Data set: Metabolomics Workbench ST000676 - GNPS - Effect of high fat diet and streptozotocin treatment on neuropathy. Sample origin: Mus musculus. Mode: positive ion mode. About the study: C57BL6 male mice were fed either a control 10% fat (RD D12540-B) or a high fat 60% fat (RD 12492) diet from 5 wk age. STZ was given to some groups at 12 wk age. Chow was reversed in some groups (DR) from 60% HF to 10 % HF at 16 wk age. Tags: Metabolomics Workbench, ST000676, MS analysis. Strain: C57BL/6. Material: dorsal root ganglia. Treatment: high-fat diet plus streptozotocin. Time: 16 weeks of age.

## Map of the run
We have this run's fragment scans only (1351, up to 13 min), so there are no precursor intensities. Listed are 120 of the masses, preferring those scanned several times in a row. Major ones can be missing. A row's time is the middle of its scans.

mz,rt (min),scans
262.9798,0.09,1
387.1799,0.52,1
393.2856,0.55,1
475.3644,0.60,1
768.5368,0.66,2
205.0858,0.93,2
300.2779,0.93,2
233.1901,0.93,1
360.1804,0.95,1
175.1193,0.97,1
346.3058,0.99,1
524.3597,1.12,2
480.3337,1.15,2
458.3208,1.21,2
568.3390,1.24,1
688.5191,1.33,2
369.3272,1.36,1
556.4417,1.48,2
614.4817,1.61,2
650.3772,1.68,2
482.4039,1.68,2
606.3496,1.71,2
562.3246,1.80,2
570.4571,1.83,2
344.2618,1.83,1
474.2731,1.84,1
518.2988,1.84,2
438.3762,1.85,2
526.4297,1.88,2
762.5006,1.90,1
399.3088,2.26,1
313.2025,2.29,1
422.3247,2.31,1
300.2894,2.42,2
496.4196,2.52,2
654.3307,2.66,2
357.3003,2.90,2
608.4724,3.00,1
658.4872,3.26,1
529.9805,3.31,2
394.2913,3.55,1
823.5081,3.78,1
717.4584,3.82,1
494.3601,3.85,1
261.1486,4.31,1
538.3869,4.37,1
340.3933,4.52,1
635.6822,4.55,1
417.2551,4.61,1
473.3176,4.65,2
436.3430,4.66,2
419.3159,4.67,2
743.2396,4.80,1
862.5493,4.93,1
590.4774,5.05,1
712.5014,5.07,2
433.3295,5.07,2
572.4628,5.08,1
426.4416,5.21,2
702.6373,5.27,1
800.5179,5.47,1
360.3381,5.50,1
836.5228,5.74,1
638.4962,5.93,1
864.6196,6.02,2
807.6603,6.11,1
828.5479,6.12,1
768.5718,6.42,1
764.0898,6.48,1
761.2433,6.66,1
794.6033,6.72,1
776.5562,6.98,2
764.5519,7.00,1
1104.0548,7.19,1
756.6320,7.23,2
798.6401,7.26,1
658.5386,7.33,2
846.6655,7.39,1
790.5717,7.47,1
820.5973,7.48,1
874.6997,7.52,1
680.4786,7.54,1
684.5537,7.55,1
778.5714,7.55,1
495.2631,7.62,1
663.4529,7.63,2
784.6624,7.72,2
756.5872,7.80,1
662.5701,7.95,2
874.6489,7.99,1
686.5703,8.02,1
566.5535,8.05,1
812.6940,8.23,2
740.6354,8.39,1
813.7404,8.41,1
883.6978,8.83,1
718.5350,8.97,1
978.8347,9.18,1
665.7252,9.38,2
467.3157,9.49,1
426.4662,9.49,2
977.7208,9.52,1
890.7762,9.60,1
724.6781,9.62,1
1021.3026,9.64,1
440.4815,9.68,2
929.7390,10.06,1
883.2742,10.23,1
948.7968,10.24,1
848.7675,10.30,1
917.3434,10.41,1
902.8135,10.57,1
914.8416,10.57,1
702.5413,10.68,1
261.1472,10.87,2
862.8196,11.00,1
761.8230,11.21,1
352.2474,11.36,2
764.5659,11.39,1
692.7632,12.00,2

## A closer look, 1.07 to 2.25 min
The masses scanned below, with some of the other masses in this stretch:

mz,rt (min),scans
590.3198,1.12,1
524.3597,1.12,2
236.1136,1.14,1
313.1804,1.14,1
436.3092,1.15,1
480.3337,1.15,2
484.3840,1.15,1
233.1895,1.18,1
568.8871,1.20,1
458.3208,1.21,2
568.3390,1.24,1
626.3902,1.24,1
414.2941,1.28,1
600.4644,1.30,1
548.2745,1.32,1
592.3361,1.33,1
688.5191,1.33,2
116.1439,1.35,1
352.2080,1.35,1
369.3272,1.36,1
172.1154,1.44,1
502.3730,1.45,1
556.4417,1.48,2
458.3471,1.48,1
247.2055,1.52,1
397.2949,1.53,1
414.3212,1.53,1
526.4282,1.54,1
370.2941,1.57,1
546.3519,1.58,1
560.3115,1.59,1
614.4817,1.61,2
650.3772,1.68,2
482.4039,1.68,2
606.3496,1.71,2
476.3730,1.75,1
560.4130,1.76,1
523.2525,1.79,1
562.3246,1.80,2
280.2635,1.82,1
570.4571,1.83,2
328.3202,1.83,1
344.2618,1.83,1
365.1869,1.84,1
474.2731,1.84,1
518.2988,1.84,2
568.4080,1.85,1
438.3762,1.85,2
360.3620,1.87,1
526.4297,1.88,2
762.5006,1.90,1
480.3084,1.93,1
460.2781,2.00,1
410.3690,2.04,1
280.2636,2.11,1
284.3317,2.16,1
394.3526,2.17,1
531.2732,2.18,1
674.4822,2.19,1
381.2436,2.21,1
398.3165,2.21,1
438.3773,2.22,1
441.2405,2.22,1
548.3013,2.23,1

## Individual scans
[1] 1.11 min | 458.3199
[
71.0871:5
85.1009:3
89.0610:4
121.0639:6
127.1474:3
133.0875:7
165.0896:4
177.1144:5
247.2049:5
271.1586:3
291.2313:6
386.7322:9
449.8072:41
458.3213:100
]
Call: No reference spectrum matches. No confident formula. Fragments with one fitting formula: 127.1474 C9H19+, 89.0610 C4H9O2+, 85.1009 C6H13+.

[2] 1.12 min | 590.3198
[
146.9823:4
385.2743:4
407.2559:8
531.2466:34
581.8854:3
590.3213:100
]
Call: A weak lead: LPC 22:6, C30H50NO7P, [M+Na]+.

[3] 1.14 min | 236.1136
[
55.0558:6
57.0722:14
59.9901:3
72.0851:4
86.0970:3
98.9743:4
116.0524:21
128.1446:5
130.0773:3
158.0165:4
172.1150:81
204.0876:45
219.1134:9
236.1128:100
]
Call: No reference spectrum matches. Candidate ion formulas, none certain: C10H22NOS2+, score 0.31. Mass differences fit CH4O to 204.0876.

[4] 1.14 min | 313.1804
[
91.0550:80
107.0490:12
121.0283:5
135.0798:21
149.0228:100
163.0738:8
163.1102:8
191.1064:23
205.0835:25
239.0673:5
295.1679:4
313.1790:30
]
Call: Likely formula C20H24O3 ([M+H]+, ion C20H25O3+).

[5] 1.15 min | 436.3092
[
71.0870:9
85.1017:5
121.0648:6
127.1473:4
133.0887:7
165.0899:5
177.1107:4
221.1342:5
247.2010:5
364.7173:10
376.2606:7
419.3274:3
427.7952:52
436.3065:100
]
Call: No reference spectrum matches. No confident formula. Fragments with one fitting formula: 127.1473 C9H19+, 85.1017 C6H13+.

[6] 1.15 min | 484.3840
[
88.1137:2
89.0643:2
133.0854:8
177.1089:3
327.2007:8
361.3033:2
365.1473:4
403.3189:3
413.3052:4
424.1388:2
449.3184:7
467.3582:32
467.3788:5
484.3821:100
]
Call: Tentatively CCCCCCCCCCOCCOCCOCCOCCOCCOCCOCCO or a related isomer (C24H50O8, [M+NH4]+). Class: Organooxygen compounds. A better scan would help confirm this.

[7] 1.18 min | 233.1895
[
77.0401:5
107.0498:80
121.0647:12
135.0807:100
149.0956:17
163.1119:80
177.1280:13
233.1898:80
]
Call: Composition C16H25O+; not identified further.

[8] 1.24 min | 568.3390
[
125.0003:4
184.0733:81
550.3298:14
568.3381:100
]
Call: lysophosphatidylcholine; LPC 22:6; C30H50NO7P; [M+H]+.

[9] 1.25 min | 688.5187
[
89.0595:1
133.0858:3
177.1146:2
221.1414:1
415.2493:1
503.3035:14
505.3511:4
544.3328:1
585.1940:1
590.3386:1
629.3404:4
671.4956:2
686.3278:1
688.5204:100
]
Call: Likely formula C34H70O12 ([M+NH4]+, ion C34H74NO12+).
Structure candidates for C34H70O12 [M+NH4]+, most likely first:
  CCCCCCCCCCCCOCCOCCOCCOCCOCCOCCOCCOCCOCCOCCOCCO 0.15
  CCCCCCCCCCC(C)OCCOCCOCCOCCOCCOCCOCCOCCOCCOCCOCCO (in silico) 0.05
  something else 0.80

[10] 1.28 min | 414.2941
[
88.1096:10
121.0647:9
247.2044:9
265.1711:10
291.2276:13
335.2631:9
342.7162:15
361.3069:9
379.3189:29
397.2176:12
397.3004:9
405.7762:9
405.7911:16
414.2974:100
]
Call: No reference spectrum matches. No confident formula.

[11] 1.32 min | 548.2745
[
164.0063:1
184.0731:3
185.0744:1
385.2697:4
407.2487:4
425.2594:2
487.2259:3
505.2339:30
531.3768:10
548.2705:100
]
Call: Composition C27H44NNaO7P+; not identified further.

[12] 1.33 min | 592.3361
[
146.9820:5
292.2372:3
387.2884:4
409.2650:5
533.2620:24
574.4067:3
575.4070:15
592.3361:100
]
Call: A weak lead: LPC 22:5, C30H52NO7P, [M+Na]+.

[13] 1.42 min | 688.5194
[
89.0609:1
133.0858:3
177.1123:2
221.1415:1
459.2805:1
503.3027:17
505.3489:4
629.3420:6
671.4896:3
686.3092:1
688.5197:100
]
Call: Likely formula C34H70O12 ([M+NH4]+, ion C34H74NO12+).
Structure candidates for C34H70O12 [M+NH4]+, most likely first:
  CCCCCCCCCCCCOCCOCCOCCOCCOCCOCCOCCOCCOCCOCCOCCO 0.15
  CCCCCCCCCCC(C)OCCOCCOCCOCCOCCOCCOCCOCCOCCOCCOCCO (in silico) 0.05
  something else 0.80

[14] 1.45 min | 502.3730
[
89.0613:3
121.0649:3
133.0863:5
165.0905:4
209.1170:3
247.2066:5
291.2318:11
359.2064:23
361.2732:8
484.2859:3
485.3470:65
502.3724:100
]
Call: Likely formula C27H48O7 ([M+NH4]+, ion C27H52NO7+).
Structure candidates for C27H48O7 [M+NH4]+, most likely first:
  CCCCCCC(C)(C)c1ccc(OCCOCCOCCOCCOCCOCCO)cc1 0.13
  CCCCCCCCCc1ccc(OCCOCCOCCOCCOCCOCCO)cc1 0.12
  something else 0.75

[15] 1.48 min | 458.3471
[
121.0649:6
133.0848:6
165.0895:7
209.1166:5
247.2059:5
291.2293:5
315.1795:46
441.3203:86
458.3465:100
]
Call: Likely formula C25H44O6 ([M+NH4]+, ion C25H48NO6+).
Structure candidates for C25H44O6 [M+NH4]+, most likely first:
  CCCCCCC(C)(C)c1ccc(OCCOCCOCCOCCOCCO)cc1 0.50
  CCCCCCCCCc1ccc(OCCOCCOCCOCCOCCO)cc1 0.06
  CCC(C)CCC(CC)c1ccc(OCCOCCOCCOCCOCCO)cc1 0.04
  CCCCCC(C)(CC)c1ccc(OCCOCCOCCOCCOCCO)cc1 0.04
  something else 0.36

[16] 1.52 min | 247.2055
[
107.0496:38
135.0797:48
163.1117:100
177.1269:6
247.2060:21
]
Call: Best ion formula, uncertain: C17H27O+.

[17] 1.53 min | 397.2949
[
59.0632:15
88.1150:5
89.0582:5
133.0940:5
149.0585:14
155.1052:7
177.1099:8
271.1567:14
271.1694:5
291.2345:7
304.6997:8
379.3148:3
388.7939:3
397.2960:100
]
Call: Composition C23H41O5+; not identified further. Another ion of the same compound would help confirm this.

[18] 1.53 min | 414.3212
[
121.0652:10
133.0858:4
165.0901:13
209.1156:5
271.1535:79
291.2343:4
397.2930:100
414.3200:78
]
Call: Composition C23H44NO5+; not identified further.

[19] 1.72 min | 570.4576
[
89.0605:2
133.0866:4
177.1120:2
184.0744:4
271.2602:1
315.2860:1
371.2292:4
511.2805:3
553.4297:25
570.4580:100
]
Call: Likely formula C29H60O9 ([M+NH4]+, ion C29H64NO9+).
Structure candidates for C29H60O9 [M+NH4]+, most likely first:
  CCCCCCCCCCCCCOCCOCCOCCOCCOCCOCCOCCOCCO 0.38
  CC(C)CCCCCCCCCCOCCOCCOCCOCCOCCOCCOCCOCCO 0.06
  CCC(C)CCCCCCCCCOCCOCCOCCOCCOCCOCCOCCOCCO (in silico) 0.03
  something else 0.53

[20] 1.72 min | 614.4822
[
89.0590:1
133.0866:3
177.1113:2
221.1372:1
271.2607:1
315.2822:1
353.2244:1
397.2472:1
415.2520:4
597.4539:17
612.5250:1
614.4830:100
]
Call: Likely formula C31H64O10 ([M+NH4]+, ion C31H68NO10+).

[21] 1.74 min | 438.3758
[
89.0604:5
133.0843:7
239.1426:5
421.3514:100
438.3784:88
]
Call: Likely formula C23H48O6 ([M+NH4]+, ion C23H52NO6+).

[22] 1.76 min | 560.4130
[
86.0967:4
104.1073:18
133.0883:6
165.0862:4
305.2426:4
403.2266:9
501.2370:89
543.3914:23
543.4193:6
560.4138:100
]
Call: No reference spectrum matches. No confident formula. Mass differences fit NH3 to 543.3914. Fragments with one fitting formula: 104.1073 C5H14NO+.

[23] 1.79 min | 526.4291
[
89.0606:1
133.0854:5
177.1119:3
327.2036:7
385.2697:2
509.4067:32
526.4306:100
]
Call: Likely formula C27H56O8 ([M+NH4]+, ion C27H60NO8+).
Structure candidates for C27H56O8 [M+NH4]+, most likely first:
  CCCCCCCCCCCCCOCCOCCOCCOCCOCCOCCOCCO 0.38
  CC(C)CCCCCCCCCCOCCOCCOCCOCCOCCOCCOCCO 0.09
  something else 0.53

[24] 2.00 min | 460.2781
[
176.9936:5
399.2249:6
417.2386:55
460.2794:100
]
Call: A weak lead: LPE O-16:1, C21H44NO6P, [M+Na]+.

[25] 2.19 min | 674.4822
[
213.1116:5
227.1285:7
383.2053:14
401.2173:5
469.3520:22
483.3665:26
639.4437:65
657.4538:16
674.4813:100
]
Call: Best ion formula, uncertain: C36H68NO10+.

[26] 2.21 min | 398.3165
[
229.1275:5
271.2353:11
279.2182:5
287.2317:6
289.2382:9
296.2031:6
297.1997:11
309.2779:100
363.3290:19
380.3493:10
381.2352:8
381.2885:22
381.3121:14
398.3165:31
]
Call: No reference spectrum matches. Candidate ion formulas, none certain: C25H40N3O+, score 0.65. If right, neutral C25H39N3O, [M+H]+.

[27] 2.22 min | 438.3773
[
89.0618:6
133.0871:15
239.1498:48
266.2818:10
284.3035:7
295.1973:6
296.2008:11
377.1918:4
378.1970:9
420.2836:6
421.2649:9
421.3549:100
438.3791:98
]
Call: Likely formula C23H48O6 ([M+NH4]+, ion C23H52NO6+).

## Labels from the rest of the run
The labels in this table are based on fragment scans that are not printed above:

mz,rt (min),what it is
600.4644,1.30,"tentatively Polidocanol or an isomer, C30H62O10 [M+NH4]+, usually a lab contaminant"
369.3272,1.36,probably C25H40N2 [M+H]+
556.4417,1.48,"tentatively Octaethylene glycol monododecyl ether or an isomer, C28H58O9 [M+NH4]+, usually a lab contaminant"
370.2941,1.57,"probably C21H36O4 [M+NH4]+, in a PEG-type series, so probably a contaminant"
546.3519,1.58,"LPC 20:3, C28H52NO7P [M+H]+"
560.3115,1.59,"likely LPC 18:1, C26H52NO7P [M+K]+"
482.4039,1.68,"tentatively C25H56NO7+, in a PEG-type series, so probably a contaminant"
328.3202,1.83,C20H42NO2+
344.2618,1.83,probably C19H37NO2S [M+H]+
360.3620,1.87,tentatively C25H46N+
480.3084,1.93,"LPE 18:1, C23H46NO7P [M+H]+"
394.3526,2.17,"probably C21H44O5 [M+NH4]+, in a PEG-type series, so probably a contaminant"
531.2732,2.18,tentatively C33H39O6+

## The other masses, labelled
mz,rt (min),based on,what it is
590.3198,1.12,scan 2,"tentatively LPC 22:6, C30H50NO7P [M+Na]+"
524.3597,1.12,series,"likely an ethoxylated polymer, in a series with steps of C2H4O"
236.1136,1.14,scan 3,unassigned
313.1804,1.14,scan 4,probably C20H24O3 [M+H]+
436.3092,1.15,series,"likely an ethoxylated polymer, in a series with steps of C2H4O"
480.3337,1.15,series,"likely an ethoxylated polymer, in a series with steps of C2H4O"
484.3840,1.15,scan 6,"tentatively CCCCCCCCCCOCCOCCOCCOCCOCCOCCOCCO or an isomer, C24H50O8 [M+NH4]+, usually a lab contaminant"
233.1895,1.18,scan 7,C16H25O+
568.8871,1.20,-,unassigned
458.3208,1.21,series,"likely an ethoxylated polymer, in a series with steps of C2H4O"
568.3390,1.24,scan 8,"LPC 22:6, C30H50NO7P [M+H]+"
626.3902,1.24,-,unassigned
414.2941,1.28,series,"likely an ethoxylated polymer, in a series with steps of C2H4O"
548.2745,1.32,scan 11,C27H44NNaO7P+
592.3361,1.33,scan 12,"tentatively LPC 22:5, C30H52NO7P [M+Na]+"
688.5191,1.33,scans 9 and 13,probably C34H70O12 [M+NH4]+
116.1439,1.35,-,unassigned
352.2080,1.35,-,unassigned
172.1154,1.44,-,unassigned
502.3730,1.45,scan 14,"probably C27H48O7 [M+NH4]+, in a PEG-type series, so probably a contaminant"
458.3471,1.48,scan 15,"probably C25H44O6 [M+NH4]+, in a PEG-type series, so probably a contaminant"
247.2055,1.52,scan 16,tentatively C17H27O+
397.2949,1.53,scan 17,probably C23H41O5+
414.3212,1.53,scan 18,"C23H44NO5+, in a PEG-type series, so probably a contaminant"
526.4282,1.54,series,"likely an ethoxylated polymer, in a series with steps of C2H4O"
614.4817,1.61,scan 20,"probably C31H64O10 [M+NH4]+, in a PEG-type series, so probably a contaminant"
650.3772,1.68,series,"likely an ethoxylated polymer, in a series with steps of C2H4O"
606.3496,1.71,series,"likely an ethoxylated polymer, in a series with steps of C2H4O"
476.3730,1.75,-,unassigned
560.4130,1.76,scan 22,unassigned
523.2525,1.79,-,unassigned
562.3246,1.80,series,"likely an ethoxylated polymer, in a series with steps of C2H4O"
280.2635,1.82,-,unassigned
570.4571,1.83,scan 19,"probably C29H60O9 [M+NH4]+, in a PEG-type series, so probably a contaminant"
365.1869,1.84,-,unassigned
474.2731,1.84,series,"likely an ethoxylated polymer, in a series with steps of C2H4O"
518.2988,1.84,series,"likely an ethoxylated polymer, in a series with steps of C2H4O"
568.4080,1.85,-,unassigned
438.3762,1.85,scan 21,"probably C23H48O6 [M+NH4]+, in a PEG-type series, so probably a contaminant"
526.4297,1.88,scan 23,"probably C27H56O8 [M+NH4]+, in a PEG-type series, so probably a contaminant"
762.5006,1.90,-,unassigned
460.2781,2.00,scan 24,"tentatively LPE O-16:1, C21H44NO6P [M+Na]+"
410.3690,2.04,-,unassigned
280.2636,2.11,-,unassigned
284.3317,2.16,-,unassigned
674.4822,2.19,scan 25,tentatively C36H68NO10+
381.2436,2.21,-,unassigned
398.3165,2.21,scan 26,unassigned
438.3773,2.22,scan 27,"probably C23H48O6 [M+NH4]+, in a PEG-type series, so probably a contaminant"
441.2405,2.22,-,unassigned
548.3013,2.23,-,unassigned